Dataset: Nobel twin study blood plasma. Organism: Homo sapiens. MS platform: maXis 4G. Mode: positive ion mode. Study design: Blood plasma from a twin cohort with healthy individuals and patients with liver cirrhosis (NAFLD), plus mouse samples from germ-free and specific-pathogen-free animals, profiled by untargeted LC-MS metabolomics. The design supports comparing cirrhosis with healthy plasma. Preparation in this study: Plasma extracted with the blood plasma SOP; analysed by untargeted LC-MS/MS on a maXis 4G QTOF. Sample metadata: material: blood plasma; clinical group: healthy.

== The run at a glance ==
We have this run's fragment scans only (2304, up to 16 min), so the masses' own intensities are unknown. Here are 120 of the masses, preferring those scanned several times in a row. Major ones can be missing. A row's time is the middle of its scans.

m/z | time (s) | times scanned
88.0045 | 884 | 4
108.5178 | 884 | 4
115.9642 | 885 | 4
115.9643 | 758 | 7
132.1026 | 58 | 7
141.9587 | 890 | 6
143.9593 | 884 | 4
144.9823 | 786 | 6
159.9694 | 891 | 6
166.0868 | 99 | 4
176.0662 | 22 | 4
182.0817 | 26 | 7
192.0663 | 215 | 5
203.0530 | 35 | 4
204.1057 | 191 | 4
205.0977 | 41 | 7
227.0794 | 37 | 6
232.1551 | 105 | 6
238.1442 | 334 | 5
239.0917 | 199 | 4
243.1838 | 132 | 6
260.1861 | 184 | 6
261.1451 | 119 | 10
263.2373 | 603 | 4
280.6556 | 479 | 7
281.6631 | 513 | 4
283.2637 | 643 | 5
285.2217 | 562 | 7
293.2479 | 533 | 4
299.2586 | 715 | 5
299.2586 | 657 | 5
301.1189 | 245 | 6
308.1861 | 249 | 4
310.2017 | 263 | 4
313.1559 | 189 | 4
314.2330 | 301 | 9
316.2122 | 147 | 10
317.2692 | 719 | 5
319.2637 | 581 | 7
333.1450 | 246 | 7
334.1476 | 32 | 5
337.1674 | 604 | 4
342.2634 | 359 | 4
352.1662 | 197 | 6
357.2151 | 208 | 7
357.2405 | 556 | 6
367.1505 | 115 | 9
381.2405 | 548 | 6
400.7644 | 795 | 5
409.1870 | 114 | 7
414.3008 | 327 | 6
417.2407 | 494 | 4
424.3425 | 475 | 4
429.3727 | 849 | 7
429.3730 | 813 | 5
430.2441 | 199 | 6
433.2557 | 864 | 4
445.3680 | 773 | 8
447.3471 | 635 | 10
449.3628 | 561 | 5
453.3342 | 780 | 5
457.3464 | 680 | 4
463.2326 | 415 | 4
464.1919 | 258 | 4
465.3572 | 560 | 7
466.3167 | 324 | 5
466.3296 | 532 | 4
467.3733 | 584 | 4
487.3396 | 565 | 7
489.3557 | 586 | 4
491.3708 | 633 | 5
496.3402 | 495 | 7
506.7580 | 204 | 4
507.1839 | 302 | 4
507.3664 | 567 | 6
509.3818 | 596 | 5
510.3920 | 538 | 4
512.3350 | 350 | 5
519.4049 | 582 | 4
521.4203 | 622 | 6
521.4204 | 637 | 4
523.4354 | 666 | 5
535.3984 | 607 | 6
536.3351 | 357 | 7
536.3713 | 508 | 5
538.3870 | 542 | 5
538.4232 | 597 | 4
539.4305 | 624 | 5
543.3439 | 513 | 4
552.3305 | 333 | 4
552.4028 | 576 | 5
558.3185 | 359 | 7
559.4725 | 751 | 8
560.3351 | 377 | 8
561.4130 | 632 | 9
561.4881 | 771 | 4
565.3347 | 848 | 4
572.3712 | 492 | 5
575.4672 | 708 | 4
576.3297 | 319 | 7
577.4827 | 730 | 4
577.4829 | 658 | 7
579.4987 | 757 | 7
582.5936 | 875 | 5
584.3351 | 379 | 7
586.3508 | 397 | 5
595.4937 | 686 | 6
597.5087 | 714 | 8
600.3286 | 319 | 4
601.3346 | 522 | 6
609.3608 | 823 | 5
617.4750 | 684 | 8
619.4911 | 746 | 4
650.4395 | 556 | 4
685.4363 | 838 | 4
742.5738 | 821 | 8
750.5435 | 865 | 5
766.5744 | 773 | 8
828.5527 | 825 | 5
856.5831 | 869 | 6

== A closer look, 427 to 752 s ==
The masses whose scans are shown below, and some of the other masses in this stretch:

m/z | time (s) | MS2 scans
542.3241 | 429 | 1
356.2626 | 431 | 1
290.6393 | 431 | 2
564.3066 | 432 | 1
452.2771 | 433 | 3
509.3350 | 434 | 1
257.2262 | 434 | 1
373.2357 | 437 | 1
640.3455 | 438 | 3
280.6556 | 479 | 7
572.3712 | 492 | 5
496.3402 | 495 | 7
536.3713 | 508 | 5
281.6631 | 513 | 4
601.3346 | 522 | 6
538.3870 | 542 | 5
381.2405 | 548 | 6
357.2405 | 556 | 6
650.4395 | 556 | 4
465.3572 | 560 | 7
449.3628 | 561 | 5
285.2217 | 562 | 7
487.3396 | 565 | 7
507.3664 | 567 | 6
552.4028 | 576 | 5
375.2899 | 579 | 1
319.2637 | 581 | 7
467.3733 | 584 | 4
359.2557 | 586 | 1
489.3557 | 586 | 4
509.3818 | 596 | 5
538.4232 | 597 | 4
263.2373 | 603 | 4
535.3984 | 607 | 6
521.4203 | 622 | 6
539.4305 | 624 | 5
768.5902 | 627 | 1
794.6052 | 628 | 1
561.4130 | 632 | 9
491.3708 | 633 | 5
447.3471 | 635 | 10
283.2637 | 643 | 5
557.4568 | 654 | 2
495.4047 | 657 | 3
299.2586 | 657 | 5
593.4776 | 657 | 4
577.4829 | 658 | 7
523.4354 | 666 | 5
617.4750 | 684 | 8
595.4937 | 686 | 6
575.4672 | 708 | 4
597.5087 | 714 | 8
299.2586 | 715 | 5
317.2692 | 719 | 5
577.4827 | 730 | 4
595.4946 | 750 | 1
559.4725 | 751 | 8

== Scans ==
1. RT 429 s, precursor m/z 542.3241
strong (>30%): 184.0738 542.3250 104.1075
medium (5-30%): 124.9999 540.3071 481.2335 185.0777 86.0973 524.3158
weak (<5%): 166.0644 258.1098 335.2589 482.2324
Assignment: Level 3: LPC 20:5 | C28H48NO7P | [M+H]+.
Assigned peaks: 86.0973 = C5H12N+; 104.1075 = C5H14NO+; 124.9999 = C2H6O4P+; 184.0738 = C5H15NO4P+; 524.3158 = C28H47NO6P+ (loss of H2O); 542.3250 = C28H49NO7P+ precursor

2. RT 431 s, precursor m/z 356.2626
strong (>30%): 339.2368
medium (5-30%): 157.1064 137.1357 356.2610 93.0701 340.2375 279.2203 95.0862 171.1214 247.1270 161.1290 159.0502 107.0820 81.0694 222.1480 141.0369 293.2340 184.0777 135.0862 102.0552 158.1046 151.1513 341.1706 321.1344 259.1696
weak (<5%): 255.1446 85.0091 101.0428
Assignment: Tentative composition C20H38NO2S+. A better scan would help confirm this. (p = 0.76).
Assigned peaks: 81.0694 = C6H9+; 93.0701 = C7H9+; 95.0862 = C7H11+; 101.0428 = C5H9S+; 102.0552 = C4H8NO2+; 141.0369 = C7H9OS+; 171.1214 = C10H19S+; 279.2203 = C17H29NO2+•; 339.2368 = C20H35O2S+ (loss of NH3); 356.2610 = C20H38NO2S+ precursor

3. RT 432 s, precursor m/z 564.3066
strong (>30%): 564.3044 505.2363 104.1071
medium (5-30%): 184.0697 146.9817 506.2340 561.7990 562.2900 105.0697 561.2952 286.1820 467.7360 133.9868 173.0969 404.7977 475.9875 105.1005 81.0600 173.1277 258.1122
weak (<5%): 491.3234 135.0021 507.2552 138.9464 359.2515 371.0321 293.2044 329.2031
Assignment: Comes out with scan 1, and the two masses fit one molecule, C28H48NO7P, as [M+H]+ there and [M+Na]+ here. That would make the ion C28H48NNaO7P+.

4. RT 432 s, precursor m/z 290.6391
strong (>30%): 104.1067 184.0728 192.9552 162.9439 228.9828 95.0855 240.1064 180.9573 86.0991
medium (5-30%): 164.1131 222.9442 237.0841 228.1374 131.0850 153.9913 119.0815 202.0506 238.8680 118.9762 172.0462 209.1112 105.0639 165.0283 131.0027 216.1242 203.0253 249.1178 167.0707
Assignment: No confident match or formula.

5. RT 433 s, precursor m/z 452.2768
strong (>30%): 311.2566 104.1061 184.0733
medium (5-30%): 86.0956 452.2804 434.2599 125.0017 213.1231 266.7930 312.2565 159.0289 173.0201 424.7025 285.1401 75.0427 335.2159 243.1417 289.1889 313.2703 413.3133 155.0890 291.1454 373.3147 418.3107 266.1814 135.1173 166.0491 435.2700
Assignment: Ion formula C21H43NO7P+; adduct and structure open.

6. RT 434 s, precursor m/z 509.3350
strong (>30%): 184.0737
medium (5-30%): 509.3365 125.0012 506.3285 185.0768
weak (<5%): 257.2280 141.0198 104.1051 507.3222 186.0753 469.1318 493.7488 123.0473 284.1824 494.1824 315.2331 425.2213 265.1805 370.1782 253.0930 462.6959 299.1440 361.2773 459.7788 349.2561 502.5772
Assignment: Likely formula C24H49N2O7P ([M+H]+, ion C24H50N2O7P+). (p = 0.82).
Assigned peaks: 184.0737 = C5H15NO4P+; 257.2280 = C19H29+; 509.3365 = C24H50N2O7P+ precursor

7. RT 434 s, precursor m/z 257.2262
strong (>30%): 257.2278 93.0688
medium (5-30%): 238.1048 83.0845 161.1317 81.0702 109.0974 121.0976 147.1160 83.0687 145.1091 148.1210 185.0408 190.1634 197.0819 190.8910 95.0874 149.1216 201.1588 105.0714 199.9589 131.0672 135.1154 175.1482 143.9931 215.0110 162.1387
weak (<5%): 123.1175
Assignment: Tentative composition C19H29+. A better scan would help confirm this.

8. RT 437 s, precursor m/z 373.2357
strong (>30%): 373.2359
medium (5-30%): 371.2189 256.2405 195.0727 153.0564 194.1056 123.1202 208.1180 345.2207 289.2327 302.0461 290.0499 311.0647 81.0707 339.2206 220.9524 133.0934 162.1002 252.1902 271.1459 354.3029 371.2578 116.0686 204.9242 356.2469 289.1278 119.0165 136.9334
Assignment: Tentative composition C21H34NaO4+.

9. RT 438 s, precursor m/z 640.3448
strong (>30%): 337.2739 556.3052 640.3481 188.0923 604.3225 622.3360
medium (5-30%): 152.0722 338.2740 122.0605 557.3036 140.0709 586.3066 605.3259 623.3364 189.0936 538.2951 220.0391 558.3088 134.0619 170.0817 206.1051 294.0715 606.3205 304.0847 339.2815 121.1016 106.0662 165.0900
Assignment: [M+H]+ of C29H54NO12P; a weak lead is CCCCCC=CCC=CCCCCCCCC(=O)OCC(O)COP(=O)(O)OCCNCC1(O)OCC(O)C(O)C1O or something close to it. (p = 0.51).
Ranked candidates for C29H54NO12P [M+H]+: CCCCCC=CCC=CCCCCCCCC(=O)OCC(O)COP(=O)(O)OCCNCC1(O)OCC(O)C(O)C1O (34%); CCCCCC=CCC=CCCCCCCCC(=O)OC(CO)COP(=O)(O)OCCNCC1(O)OCC(O)C(O)C1O (27%); Hexosyl LPE 18:2, CCCCCC=CCC=CCCCCCCCC(=O)OC(CO)COP(=O)(O)OCCNC1OC(CO)C(O)C(O)C1O (6%); something else (33%)
Assigned peaks: 106.0662 = C7H8N+; 121.1016 = C9H13+; 122.0605 = C7H8NO+; 140.0709 = C7H10NO2+; 170.0817 = C8H12NO3+; 188.0923 = C8H14NO4+; 337.2739 = C21H37O3+; 538.2951 = C28H45NO7P+; 556.3052 = C28H47NO8P+; 604.3225 = C29H51NO10P+ (loss of 2 H2O); 622.3360 = C29H53NO11P+ (loss of H2O); 640.3481 = C29H55NO12P+ precursor

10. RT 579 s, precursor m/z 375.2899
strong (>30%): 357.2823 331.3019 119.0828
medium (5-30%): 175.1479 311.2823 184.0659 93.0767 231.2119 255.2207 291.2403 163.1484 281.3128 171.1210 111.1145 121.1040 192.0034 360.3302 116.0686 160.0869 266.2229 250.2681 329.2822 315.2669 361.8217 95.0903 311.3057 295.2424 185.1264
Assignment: Tentative composition C24H39O3+. Much of the strong signal is not assigned to this ion.

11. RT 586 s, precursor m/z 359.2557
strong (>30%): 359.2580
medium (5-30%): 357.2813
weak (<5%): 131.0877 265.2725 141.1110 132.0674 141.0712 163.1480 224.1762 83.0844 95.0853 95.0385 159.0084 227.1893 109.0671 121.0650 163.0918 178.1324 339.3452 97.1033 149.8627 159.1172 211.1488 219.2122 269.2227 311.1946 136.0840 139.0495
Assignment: Ion formula C21H36NaO3+; adduct and structure open. This ion alone may not settle the call.

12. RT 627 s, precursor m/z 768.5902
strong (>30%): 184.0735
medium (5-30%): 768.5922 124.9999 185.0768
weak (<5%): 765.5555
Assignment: ether phosphatidylcholine; PC O-36:4; C44H82NO7P; [M+H]+.
Assigned peaks: 124.9999 = C2H6O4P+; 184.0735 = C5H15NO4P+; 768.5922 = C44H83NO7P+ precursor

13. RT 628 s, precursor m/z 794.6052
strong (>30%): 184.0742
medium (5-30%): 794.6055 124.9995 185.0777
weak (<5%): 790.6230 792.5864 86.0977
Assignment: [M+H]+ of PC O-38:5, C46H84NO7P (rule-based lipid annotation).
Assigned peaks: 124.9995 = C2H6O4P+; 184.0742 = C5H15NO4P+; 794.6055 = C46H85NO7P+ precursor

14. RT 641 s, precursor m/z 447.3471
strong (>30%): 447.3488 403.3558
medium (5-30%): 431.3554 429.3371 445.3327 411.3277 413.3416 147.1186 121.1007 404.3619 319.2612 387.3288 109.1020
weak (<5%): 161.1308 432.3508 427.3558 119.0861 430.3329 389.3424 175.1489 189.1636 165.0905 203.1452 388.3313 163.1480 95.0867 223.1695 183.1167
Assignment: Ion formula C28H47O4+; adduct and structure open. (p = 0.99).
Assigned peaks: 95.0867 = C7H11+; 109.1020 = C8H13+; 119.0861 = C9H11+; 121.1007 = C9H13+; 163.1480 = C12H19+; 165.0905 = C10H13O2+; 175.1489 = C13H19+; 183.1167 = C14H15+; 189.1636 = C14H21+; 223.1695 = C14H23O2+; 389.3424 = C26H45O2+ (loss of C2H2O2); 403.3558 = C27H47O2+ (loss of CO2); 411.3277 = C28H43O2+ (loss of 2 H2O); 429.3371 = C28H45O3+ (loss of H2O); 447.3488 = C28H47O4+ precursor

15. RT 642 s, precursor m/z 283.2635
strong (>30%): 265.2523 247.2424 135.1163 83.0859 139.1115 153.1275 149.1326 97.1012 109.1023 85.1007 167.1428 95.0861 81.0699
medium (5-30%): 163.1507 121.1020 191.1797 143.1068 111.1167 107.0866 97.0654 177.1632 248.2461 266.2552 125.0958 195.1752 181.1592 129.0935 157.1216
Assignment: Ion formula C18H35O2+; adduct and structure open. (p = 1.00).
Assigned peaks: 81.0699 = C6H9+; 83.0859 = C6H11+; 85.1007 = C6H13+; 95.0861 = C7H11+; 97.0654 = C6H9O+; 97.1012 = C7H13+; 107.0866 = C8H11+; 109.1023 = C8H13+; 111.1167 = C8H15+; 121.1020 = C9H13+; 125.0958 = C8H13O+; 135.1163 = C10H15+; 139.1115 = C9H15O+; 143.1068 = C8H15O2+; 149.1326 = C11H17+; 153.1275 = C10H17O+; 157.1216 = C9H17O2+; 167.1428 = C11H19O+; 181.1592 = C12H21O+; 195.1752 = C13H23O+ (loss of C5H12O); 247.2424 = C18H31+ (loss of 2 H2O); 265.2523 = C18H33O+ (loss of H2O)

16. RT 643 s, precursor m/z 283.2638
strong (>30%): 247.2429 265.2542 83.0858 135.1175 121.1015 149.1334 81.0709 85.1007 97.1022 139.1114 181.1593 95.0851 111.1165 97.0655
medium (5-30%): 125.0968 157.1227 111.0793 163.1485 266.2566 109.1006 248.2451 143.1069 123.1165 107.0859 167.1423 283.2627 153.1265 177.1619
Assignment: Ion formula C18H35O2+; adduct and structure open. (p = 1.00).
Assigned peaks: 81.0709 = C6H9+; 83.0858 = C6H11+; 85.1007 = C6H13+; 95.0851 = C7H11+; 97.0655 = C6H9O+; 97.1022 = C7H13+; 107.0859 = C8H11+; 109.1006 = C8H13+; 111.1165 = C8H15+; 121.1015 = C9H13+; 123.1165 = C9H15+; 125.0968 = C8H13O+; 135.1175 = C10H15+; 139.1114 = C9H15O+; 143.1069 = C8H15O2+; 149.1334 = C11H17+; 157.1227 = C9H17O2+; 181.1593 = C12H21O+; 247.2429 = C18H31+ (loss of 2 H2O); 265.2542 = C18H33O+ (loss of H2O); 283.2627 = C18H35O2+ precursor

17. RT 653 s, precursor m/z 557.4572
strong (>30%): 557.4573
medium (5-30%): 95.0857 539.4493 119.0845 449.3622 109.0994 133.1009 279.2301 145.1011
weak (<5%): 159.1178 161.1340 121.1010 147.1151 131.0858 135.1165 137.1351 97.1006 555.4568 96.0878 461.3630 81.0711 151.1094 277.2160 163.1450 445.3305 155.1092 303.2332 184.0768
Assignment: Ion formula C36H61O4+; adduct and structure open. (p = 0.97).
Assigned peaks: 95.0857 = C7H11+; 97.1006 = C7H13+; 121.1010 = C9H13+; 131.0858 = C10H11+; 133.1009 = C10H13+; 135.1165 = C10H15+; 145.1011 = C11H13+; 159.1178 = C12H15+; 277.2160 = C18H29O2+; 303.2332 = C20H31O2+; 445.3305 = C28H45O4+; 449.3622 = C28H49O4+; 461.3630 = C29H49O4+ (loss of C7H12); 539.4493 = C36H59O3+ (loss of H2O); 557.4573 = C36H61O4+ precursor

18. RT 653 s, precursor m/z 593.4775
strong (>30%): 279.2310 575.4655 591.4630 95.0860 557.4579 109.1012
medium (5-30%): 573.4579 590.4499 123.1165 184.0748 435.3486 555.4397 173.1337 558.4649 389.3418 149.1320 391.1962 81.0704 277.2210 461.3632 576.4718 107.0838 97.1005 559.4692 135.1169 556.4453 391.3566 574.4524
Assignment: Ion formula C36H65O6+; adduct and structure open. (p = 0.98).
Assigned peaks: 81.0704 = C6H9+; 95.0860 = C7H11+; 97.1005 = C7H13+; 109.1012 = C8H13+; 123.1165 = C9H15+; 135.1169 = C10H15+; 149.1320 = C11H17+; 173.1337 = C13H17+; 279.2310 = C18H31O2+; 389.3418 = C26H45O2+; 391.3566 = C26H47O2+; 435.3486 = C27H47O4+; 461.3632 = C29H49O4+; 557.4579 = C36H61O4+ (loss of 2 H2O); 558.4649 = C36H62O4+•; 575.4655 = C36H63O5+ (loss of H2O)

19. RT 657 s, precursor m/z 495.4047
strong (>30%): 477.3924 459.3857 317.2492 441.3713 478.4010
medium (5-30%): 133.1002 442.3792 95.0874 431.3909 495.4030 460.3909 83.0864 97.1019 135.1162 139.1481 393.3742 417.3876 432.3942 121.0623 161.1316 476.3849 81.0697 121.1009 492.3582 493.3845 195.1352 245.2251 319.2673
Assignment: Ion formula C30H55O5+; adduct and structure open. (p = 0.90).
Assigned peaks: 81.0697 = C6H9+; 83.0864 = C6H11+; 97.1019 = C7H13+; 121.1009 = C9H13+; 135.1162 = C10H15+; 139.1481 = C10H19+; 393.3742 = C26H49O2+; 431.3909 = C29H51O2+ (loss of CH2O2 + H2O); 441.3713 = C30H49O2+ (loss of 3 H2O); 442.3792 = C30H50O2+•; 459.3857 = C30H51O3+ (loss of 2 H2O); 476.3849 = C30H52O4+•; 477.3924 = C30H53O4+ (loss of H2O); 478.4010 = C30H54O4+•; 495.4030 = C30H55O5+ precursor

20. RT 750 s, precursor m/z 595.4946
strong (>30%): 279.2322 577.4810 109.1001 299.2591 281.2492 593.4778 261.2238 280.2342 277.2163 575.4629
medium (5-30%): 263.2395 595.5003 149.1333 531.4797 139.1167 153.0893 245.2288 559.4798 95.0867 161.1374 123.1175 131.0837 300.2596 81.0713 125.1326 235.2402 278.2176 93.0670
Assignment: Ion formula C36H67O6+; adduct and structure open.

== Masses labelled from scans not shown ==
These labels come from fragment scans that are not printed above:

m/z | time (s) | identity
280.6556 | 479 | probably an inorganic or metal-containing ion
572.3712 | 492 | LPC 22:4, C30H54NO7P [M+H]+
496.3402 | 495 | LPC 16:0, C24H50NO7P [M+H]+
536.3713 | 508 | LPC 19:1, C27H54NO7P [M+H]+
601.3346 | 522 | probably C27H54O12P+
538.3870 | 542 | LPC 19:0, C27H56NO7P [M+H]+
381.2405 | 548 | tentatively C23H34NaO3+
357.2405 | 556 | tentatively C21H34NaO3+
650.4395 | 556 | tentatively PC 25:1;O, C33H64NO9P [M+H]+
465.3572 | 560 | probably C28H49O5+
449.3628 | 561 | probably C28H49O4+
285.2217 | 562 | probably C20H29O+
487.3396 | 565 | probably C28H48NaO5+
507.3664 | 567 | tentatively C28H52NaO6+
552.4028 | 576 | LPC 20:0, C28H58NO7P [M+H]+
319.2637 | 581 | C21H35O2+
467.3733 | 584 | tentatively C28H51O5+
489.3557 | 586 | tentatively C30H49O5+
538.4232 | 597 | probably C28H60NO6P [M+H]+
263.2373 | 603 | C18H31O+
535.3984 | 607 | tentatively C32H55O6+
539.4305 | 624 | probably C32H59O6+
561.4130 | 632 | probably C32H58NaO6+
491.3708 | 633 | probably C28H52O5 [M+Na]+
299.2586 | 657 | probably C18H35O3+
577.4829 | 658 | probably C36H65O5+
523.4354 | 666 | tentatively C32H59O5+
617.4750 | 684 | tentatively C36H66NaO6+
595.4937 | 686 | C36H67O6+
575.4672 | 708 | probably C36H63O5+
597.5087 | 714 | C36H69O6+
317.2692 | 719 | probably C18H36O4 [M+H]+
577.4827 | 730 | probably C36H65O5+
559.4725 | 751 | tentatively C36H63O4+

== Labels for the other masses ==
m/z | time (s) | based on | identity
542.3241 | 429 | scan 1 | LPC 20:5, C28H48NO7P [M+H]+
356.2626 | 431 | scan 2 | tentatively C20H38NO2S+
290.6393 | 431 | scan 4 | unknown
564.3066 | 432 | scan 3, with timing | probably [M+Na]+ of the molecule that gives 542.3241 (LPC 20:5)
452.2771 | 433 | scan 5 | probably C21H43NO7P+
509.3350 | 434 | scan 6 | probably C24H49N2O7P [M+H]+
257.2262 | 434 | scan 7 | tentatively C19H29+
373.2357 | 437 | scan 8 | tentatively C21H34NaO4+
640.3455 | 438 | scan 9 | tentatively CCCCCC=CCC=CCCCCCCCC(=O)OCC(O)COP(=O)(O)OCCNCC1(O)OCC(O)C(O)C1O or an isomer, C29H54NO12P [M+H]+
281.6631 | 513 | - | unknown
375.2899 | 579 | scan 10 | tentatively C24H39O3+ (the spectrum may be mixed)
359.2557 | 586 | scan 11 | probably C21H36NaO3+
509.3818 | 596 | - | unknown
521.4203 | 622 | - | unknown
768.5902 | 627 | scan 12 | PC O-36:4, C44H82NO7P [M+H]+
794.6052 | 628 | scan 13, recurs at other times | PC O-38:5, C46H84NO7P [M+H]+ (perhaps background, or a peak's tail)
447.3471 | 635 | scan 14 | C28H47O4+
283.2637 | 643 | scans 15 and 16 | C18H35O2+
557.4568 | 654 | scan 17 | C36H61O4+
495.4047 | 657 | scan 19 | C30H55O5+
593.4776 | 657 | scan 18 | C36H65O6+
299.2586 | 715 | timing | probably [M+H-H2O]+ of the molecule that gives 317.2692 (C18H36O4)
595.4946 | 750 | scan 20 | probably C36H67O6+

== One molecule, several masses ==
- At 429 s, 2 masses probably come from one molecule, LPC 20:5 (C28H48NO7P): 542.3241 [M+H]+ and 564.3066 [M+Na]+.
- At 719 s, 2 masses probably come from one molecule, C18H36O4: 317.2692 [M+H]+ and 299.2586 [M+H-H2O]+.